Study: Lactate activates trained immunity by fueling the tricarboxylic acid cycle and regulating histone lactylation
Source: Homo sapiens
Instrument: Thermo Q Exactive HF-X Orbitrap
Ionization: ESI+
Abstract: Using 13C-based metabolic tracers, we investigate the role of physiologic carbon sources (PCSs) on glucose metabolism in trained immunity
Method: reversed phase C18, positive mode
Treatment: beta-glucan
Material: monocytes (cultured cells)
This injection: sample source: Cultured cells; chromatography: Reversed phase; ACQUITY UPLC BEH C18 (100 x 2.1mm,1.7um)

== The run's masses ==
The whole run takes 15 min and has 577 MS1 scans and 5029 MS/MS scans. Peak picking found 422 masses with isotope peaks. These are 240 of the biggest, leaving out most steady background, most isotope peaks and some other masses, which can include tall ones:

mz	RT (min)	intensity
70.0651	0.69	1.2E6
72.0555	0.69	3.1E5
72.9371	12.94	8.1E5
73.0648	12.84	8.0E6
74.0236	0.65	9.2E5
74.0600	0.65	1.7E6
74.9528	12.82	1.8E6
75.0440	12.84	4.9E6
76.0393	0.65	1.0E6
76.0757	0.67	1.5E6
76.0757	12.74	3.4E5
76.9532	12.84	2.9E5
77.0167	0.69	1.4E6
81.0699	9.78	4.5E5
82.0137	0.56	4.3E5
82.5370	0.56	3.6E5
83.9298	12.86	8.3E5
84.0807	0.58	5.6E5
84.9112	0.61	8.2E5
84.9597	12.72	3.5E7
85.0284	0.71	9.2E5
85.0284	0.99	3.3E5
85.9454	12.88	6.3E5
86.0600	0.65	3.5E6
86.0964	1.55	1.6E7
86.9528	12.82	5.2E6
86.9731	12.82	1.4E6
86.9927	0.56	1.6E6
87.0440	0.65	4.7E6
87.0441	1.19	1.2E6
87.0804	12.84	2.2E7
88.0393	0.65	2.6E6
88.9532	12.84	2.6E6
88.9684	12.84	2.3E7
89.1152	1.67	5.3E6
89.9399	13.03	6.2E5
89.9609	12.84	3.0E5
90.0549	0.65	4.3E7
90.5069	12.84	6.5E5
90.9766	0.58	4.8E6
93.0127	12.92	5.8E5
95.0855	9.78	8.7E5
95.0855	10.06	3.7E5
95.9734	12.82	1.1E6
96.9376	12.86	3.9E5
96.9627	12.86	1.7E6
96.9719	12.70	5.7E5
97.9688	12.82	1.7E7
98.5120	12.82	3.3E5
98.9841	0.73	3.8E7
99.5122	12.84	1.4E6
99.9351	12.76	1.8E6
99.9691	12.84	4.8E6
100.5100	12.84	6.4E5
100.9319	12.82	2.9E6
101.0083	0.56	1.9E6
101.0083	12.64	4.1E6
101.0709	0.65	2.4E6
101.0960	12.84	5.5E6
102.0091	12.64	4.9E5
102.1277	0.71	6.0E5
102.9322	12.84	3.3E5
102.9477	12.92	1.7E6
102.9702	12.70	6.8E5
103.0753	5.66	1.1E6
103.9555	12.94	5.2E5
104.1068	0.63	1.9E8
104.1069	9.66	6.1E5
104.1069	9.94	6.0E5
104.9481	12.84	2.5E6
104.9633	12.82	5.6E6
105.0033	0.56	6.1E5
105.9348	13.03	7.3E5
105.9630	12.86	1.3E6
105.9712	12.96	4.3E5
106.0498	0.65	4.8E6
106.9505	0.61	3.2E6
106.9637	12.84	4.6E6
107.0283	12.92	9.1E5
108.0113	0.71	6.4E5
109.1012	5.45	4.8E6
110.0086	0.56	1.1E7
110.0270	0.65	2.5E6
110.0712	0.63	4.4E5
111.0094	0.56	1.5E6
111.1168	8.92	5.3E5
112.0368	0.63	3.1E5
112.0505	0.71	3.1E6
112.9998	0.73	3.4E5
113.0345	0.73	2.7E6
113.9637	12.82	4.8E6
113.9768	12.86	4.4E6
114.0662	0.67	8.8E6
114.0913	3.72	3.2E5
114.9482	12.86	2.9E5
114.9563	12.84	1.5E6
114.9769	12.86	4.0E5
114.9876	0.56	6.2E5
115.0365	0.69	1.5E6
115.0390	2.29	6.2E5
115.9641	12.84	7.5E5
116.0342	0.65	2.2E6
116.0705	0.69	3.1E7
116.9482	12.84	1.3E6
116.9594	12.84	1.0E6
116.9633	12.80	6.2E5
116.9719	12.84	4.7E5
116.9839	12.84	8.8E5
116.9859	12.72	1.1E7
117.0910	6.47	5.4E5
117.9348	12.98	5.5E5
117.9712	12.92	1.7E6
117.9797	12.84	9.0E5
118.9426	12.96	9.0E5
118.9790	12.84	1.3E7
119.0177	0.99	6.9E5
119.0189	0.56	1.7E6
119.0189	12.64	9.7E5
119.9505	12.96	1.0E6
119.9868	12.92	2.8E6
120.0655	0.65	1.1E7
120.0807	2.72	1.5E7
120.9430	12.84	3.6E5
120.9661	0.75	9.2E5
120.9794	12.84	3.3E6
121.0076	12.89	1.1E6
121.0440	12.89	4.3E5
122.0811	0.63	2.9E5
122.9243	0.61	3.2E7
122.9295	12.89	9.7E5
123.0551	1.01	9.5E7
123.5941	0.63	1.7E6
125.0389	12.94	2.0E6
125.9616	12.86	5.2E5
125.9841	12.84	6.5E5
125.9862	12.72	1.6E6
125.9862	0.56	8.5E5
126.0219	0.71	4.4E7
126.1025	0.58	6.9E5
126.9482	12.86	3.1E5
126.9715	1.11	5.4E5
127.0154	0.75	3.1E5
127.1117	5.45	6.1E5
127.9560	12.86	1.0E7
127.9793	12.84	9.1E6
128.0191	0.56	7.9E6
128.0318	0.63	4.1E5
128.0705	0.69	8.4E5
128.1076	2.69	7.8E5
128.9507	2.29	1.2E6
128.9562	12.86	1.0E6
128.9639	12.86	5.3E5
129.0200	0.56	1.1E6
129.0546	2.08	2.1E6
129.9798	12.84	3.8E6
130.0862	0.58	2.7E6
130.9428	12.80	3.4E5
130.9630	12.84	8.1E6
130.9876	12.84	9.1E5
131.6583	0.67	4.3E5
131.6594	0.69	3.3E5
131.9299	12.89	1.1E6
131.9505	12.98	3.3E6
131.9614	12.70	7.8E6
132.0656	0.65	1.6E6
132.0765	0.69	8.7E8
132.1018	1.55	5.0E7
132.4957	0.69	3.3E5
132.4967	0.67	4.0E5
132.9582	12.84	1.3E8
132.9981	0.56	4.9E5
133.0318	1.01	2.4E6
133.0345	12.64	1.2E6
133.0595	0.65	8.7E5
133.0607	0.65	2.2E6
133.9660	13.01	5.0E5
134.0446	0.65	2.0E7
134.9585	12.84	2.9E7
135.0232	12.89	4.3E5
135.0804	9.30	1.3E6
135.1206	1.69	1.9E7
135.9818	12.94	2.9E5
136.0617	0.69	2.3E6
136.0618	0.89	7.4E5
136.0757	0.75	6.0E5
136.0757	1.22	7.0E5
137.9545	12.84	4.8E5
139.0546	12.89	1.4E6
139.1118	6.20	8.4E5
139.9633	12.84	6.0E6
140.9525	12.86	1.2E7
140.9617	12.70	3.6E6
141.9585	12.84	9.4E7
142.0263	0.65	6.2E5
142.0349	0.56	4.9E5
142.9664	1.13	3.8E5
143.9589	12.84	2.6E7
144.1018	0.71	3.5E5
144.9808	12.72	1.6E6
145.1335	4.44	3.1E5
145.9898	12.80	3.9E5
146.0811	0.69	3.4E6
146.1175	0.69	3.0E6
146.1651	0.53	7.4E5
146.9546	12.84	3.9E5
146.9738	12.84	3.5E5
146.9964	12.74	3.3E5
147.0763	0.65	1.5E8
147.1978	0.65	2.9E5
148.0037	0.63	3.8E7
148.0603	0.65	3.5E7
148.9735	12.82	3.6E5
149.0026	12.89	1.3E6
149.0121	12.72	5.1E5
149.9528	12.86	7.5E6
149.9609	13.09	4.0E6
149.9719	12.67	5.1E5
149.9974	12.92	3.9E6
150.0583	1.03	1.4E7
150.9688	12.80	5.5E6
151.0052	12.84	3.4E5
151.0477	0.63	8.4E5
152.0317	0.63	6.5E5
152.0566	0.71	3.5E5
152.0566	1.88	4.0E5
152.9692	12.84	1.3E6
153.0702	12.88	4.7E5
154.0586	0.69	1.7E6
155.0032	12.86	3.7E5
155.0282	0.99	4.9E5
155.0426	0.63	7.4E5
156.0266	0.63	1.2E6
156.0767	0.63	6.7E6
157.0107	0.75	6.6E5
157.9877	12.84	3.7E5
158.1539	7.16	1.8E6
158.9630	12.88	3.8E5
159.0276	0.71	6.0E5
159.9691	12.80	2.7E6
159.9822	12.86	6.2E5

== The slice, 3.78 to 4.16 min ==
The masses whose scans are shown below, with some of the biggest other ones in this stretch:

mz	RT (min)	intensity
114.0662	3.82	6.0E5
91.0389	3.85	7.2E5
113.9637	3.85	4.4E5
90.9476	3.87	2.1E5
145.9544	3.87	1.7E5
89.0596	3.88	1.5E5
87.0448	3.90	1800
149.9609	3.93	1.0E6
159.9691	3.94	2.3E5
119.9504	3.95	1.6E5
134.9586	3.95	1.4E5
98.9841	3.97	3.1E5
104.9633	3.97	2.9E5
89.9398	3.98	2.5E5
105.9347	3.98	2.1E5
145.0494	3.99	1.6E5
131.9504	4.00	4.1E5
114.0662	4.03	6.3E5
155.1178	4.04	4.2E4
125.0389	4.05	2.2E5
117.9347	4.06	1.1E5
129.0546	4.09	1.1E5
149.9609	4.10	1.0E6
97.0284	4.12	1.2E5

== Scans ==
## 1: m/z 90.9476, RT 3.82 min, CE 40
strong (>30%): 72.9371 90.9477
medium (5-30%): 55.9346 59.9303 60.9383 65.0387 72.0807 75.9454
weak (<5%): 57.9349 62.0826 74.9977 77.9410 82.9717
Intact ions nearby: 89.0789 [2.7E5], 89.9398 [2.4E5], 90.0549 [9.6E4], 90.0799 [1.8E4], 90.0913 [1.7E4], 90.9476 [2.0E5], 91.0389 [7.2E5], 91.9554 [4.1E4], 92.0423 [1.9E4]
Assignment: Reads as inorganic or metal-containing ion. This scan alone may not settle the call. The spectrum may be mixed.

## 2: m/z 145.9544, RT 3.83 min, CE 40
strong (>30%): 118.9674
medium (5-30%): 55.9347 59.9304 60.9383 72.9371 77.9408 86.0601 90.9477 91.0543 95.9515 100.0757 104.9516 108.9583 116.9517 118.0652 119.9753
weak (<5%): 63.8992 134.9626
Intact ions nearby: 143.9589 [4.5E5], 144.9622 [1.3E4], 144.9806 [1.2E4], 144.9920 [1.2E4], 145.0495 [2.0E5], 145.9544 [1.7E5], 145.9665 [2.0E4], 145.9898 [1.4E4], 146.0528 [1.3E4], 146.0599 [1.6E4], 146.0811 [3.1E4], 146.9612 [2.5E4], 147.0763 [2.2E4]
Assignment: Reads as inorganic or metal-containing ion.

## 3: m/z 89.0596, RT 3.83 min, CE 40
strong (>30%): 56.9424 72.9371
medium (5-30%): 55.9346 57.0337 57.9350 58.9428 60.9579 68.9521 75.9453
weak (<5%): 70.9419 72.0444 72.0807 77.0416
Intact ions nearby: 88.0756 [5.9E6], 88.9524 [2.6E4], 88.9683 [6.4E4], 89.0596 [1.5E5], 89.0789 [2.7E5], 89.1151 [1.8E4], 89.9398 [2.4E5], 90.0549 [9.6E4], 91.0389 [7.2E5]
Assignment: Reads as inorganic or metal-containing ion. The spectrum may be mixed.

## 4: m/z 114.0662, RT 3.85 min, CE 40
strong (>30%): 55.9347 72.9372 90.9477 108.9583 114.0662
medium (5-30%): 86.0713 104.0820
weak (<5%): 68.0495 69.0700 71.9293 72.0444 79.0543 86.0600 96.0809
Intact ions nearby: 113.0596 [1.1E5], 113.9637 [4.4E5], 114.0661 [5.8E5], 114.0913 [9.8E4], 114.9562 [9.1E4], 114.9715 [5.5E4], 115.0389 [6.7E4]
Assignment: Ion formula probably C4H8N3O+. This spectrum alone may not be enough to confirm it. Some main peaks are unassigned, so the spectrum may be mixed. The spectrum may be mixed.

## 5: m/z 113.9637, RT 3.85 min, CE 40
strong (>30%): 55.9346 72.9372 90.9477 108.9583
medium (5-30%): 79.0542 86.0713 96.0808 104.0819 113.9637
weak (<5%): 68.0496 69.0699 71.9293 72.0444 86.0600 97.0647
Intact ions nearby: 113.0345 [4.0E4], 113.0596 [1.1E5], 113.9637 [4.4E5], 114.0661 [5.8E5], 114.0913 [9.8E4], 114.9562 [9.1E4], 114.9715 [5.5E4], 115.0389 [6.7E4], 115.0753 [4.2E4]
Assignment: Reads as inorganic or metal-containing ion. The spectrum may be mixed.

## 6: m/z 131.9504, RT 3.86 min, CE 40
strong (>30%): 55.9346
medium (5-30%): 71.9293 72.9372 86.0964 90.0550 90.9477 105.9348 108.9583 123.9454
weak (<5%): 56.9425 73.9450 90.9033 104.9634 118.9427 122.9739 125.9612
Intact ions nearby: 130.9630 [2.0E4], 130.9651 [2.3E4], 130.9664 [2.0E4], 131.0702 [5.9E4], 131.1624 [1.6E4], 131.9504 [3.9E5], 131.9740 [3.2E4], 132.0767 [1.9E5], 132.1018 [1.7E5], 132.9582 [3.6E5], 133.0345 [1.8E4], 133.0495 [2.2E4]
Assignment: Reads as inorganic or metal-containing ion. The spectrum may be mixed.

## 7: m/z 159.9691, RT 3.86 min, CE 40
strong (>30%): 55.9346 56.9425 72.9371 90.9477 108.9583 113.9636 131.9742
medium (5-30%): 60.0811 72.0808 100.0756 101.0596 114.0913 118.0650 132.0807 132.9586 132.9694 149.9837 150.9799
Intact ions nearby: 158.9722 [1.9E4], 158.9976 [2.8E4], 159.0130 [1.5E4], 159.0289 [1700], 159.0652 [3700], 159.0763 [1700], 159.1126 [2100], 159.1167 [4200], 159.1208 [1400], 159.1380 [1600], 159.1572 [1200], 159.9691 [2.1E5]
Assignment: Reads as inorganic or metal-containing ion.

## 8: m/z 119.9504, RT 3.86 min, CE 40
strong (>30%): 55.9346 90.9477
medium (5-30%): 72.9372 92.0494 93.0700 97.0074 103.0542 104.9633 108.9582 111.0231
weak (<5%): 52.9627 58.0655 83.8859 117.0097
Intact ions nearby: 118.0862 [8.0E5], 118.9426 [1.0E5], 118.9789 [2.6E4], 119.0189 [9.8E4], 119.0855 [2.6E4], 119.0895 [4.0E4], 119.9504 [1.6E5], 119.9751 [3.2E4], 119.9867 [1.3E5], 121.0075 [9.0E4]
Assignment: Reads as iron adduct ion (FeCH4O3+). The spectrum may be mixed.

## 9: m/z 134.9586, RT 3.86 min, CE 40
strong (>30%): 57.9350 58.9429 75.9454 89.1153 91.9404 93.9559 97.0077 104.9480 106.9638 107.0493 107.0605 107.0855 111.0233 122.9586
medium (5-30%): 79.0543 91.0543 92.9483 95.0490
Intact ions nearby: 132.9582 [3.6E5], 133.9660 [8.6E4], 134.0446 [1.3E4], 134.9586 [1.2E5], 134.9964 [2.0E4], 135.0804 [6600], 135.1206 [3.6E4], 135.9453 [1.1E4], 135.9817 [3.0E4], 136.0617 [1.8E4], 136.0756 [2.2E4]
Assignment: Reads as nickel adduct ion (NiC2H5O3+).

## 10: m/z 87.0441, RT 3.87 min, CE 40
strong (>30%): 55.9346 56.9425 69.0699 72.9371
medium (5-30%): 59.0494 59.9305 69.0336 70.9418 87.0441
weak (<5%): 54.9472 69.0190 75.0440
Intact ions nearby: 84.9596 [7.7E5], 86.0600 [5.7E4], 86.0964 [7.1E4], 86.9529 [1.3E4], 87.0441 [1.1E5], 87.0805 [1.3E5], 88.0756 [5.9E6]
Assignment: C4H7O2+; most likely C4H6O2 as [M+H]+. No structure assigned. Some main peaks are unassigned, so the spectrum may be mixed. The spectrum may be mixed.

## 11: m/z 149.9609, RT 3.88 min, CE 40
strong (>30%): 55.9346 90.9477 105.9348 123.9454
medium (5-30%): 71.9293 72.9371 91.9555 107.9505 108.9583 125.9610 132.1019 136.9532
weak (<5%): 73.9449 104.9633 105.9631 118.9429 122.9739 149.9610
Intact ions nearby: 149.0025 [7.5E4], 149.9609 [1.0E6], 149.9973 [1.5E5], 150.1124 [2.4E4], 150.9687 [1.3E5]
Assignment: Reads as inorganic or metal-containing ion.

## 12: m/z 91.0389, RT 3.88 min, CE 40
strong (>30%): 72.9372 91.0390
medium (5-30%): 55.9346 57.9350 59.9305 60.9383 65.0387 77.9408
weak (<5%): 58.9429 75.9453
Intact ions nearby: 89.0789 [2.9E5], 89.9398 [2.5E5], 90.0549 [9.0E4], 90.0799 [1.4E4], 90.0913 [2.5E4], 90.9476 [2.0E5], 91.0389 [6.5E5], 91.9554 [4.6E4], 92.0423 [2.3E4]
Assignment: C3H7O3+; most likely C3H6O3 as [M+H]+. No structure assigned.

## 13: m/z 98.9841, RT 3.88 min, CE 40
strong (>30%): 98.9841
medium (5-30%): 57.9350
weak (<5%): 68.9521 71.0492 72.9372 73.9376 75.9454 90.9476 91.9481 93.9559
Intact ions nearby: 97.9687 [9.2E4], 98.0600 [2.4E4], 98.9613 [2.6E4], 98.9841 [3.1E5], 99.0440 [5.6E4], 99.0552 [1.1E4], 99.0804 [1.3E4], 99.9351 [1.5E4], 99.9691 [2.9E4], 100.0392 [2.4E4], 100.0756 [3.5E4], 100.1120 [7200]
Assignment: Reads as inorganic or metal-containing ion.

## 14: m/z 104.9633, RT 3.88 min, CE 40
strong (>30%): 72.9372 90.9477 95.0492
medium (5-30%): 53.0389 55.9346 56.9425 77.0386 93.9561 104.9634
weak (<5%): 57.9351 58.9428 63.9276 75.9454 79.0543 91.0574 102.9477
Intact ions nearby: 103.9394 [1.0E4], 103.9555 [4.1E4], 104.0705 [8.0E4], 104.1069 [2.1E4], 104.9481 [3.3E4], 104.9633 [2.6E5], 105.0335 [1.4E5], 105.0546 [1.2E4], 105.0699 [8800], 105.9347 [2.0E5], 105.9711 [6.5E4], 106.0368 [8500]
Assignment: Reads as inorganic or metal-containing ion.

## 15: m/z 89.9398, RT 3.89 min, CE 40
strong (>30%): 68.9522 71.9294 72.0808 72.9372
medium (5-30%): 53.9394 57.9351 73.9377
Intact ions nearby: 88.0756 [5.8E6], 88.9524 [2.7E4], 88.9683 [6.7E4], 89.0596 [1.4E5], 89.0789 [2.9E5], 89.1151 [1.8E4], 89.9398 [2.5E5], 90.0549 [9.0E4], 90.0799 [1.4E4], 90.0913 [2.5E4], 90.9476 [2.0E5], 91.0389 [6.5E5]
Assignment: Reads as inorganic or metal-containing ion.

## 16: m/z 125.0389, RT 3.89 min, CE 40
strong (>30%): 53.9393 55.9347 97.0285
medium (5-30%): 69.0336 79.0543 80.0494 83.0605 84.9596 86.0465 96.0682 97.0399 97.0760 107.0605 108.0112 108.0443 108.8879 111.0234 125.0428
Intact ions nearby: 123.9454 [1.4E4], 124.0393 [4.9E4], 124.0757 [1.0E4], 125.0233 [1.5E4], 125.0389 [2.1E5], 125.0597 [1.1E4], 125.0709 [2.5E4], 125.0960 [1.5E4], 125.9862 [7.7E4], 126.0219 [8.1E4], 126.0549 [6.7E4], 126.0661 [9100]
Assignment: Mass differences fit NH3 to 108.0112. No formula scored well. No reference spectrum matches.

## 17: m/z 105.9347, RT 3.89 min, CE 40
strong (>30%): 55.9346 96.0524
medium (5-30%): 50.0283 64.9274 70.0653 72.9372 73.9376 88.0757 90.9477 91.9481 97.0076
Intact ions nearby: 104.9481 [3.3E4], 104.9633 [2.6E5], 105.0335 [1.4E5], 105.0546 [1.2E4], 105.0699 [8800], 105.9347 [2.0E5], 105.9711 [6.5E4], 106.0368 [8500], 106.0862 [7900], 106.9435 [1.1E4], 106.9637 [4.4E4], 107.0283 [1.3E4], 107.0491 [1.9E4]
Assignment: Reads as inorganic or metal-containing ion.

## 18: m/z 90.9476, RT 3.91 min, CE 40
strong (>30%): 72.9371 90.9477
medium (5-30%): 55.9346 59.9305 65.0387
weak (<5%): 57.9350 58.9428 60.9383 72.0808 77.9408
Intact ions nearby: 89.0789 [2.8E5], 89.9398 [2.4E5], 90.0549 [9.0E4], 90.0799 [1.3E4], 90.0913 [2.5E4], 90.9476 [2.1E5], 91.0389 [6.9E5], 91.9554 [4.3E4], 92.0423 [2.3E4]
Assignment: Mass differences fit H2O to 72.9371. No formula scored well. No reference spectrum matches. The spectrum may be mixed.

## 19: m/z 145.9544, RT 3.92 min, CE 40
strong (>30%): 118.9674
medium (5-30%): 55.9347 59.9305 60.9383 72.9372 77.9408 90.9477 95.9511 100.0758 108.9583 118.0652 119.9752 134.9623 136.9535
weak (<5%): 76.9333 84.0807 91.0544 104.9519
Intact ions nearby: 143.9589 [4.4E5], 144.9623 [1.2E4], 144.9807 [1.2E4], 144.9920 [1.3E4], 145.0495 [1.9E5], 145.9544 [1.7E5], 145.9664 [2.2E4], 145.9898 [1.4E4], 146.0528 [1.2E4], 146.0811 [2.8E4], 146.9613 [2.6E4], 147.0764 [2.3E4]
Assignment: Reads as inorganic or metal-containing ion.

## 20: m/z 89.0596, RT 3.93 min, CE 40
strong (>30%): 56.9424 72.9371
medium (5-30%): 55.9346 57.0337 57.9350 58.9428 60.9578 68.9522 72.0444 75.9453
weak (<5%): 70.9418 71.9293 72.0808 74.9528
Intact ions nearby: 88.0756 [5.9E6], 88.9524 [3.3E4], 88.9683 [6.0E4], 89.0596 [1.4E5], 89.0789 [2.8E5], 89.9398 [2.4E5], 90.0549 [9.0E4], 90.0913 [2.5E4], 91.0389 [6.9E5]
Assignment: Reads as inorganic or metal-containing ion. The spectrum may be mixed.

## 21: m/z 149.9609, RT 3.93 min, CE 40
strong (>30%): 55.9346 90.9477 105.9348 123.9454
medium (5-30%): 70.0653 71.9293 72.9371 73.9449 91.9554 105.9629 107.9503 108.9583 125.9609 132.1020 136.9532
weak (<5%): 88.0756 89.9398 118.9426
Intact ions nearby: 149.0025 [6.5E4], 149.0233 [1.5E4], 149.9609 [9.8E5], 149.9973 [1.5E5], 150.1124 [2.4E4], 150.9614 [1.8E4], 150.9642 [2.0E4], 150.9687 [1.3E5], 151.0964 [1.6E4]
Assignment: Reads as inorganic or metal-containing ion.

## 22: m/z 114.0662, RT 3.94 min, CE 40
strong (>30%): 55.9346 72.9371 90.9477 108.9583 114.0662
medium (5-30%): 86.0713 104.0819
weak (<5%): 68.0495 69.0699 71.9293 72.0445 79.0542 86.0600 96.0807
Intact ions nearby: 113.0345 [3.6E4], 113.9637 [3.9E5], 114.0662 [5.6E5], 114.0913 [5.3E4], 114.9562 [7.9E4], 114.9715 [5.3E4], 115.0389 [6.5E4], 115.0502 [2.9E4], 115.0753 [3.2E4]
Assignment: Ion formula probably C4H8N3O+. This spectrum alone may not be enough to confirm it. Some main peaks are unassigned, so the spectrum may be mixed.

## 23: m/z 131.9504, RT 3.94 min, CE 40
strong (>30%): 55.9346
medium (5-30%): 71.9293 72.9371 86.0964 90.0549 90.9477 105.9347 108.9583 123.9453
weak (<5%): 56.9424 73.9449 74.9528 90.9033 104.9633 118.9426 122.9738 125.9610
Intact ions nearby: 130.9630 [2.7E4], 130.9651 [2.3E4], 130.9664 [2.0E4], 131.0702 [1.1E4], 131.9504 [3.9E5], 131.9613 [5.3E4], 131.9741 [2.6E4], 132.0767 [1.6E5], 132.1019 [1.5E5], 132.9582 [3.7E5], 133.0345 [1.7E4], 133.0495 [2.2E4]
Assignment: Reads as inorganic or metal-containing ion. The spectrum may be mixed.

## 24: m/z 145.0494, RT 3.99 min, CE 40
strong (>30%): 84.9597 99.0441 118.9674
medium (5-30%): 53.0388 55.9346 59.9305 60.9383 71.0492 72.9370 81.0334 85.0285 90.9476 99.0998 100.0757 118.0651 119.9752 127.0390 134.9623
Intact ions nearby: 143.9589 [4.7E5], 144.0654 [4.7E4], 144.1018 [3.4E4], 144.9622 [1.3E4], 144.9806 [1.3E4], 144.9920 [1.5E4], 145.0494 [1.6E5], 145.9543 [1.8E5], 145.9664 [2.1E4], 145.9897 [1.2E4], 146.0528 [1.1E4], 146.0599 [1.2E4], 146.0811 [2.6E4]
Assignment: The ion is C6H9O4+. Some main peaks are unassigned, so the spectrum may be mixed.

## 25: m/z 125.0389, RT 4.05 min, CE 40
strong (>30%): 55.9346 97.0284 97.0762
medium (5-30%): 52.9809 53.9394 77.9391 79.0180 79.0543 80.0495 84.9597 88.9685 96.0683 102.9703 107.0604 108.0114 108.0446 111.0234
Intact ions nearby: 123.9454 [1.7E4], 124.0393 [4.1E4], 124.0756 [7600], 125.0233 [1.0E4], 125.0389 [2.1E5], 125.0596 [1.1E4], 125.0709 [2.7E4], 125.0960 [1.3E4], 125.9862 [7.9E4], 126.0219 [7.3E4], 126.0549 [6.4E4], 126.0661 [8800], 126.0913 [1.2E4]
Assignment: Mass differences fit NH3 to 108.0114. No formula scored well. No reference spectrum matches.

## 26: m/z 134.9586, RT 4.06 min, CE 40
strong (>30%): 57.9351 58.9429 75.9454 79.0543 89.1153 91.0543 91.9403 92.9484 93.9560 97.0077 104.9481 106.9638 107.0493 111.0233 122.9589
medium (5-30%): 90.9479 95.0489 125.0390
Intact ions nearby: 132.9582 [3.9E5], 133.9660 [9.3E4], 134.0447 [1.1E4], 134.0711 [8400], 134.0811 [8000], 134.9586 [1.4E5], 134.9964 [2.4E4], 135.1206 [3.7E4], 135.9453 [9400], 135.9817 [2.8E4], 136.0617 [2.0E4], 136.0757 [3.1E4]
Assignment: Reads as nickel adduct ion (NiC2H5O3+).

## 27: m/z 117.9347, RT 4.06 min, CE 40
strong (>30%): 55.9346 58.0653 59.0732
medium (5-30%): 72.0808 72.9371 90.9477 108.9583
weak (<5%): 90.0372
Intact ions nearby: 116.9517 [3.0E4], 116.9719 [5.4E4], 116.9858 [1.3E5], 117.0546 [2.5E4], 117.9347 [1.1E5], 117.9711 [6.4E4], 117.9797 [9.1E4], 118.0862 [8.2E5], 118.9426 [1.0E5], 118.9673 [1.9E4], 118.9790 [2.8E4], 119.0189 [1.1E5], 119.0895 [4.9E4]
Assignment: Reads as iron adduct ion (FeCH2O3+). The spectrum may be mixed.

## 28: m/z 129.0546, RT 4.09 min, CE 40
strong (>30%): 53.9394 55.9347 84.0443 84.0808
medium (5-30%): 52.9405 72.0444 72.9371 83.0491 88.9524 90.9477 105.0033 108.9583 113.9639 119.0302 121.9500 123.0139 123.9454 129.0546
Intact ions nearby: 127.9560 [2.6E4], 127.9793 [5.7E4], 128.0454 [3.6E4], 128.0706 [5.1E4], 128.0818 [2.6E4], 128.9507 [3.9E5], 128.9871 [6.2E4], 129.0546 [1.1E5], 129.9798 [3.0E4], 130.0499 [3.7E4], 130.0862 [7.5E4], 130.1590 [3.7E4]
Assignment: No formula scored well. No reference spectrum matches. The spectrum may be mixed.

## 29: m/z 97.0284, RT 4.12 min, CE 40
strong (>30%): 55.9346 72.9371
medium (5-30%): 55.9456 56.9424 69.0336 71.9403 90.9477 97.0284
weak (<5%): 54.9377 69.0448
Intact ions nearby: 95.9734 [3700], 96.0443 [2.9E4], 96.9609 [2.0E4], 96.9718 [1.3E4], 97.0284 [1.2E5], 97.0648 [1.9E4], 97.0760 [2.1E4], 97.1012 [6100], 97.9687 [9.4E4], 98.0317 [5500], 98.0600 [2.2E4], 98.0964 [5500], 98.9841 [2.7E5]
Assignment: Ion formula probably C5H5O2+. This spectrum alone may not be enough to confirm it. Some main peaks are unassigned, so the spectrum may be mixed.

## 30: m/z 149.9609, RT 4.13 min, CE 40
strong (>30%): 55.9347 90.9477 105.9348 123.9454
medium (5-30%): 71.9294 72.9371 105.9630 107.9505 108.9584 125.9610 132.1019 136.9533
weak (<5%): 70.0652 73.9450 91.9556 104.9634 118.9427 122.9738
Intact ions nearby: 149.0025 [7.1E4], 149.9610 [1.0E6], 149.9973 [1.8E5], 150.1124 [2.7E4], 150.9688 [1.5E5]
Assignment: Reads as inorganic or metal-containing ion.

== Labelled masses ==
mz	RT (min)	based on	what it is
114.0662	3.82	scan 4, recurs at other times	tentatively C4H8N3O+ (the spectrum may be mixed) (perhaps background, or a peak's tail)
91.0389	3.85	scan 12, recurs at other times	probably C3H6O3 [M+H]+ (perhaps background, or a peak's tail)
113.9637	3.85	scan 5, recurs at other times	probably an inorganic or metal-containing ion (perhaps background, or a peak's tail)
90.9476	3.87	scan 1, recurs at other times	probably an inorganic or metal-containing ion (perhaps background, or a peak's tail)
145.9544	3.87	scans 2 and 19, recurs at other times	probably an inorganic or metal-containing ion (perhaps background, or a peak's tail)
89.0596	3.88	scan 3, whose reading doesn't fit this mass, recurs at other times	unassigned (perhaps background, or a peak's tail)
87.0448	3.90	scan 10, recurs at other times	probably C4H6O2 [M+H]+ (the spectrum may be mixed) (perhaps background, or a peak's tail)
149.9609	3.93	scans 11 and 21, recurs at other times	probably an inorganic or metal-containing ion (perhaps background, or a peak's tail)
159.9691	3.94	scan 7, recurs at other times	probably an inorganic or metal-containing ion (perhaps background, or a peak's tail)
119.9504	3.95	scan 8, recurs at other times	probably an iron adduct ion (perhaps background, or a peak's tail)
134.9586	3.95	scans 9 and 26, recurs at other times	probably a nickel adduct ion (perhaps background, or a peak's tail)
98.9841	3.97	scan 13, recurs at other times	probably an inorganic or metal-containing ion (perhaps background, or a peak's tail)
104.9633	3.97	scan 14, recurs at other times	probably an inorganic or metal-containing ion (perhaps background, or a peak's tail)
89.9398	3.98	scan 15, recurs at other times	probably an inorganic or metal-containing ion (perhaps background, or a peak's tail)
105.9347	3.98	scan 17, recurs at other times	probably an inorganic or metal-containing ion (perhaps background, or a peak's tail)
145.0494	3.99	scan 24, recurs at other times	probably C6H9O4+ (the spectrum may be mixed) (perhaps background, or a peak's tail)
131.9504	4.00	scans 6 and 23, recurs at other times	probably an inorganic or metal-containing ion (perhaps background, or a peak's tail)
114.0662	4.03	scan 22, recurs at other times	tentatively C4H8N3O+ (the spectrum may be mixed) (perhaps background, or a peak's tail)
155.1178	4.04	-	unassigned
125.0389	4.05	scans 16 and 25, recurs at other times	unassigned (perhaps background, or a peak's tail)
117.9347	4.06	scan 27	probably an iron adduct ion
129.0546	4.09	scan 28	unassigned
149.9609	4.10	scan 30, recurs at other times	probably an inorganic or metal-containing ion (perhaps background, or a peak's tail)
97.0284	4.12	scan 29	tentatively C5H5O2+ (the spectrum may be mixed)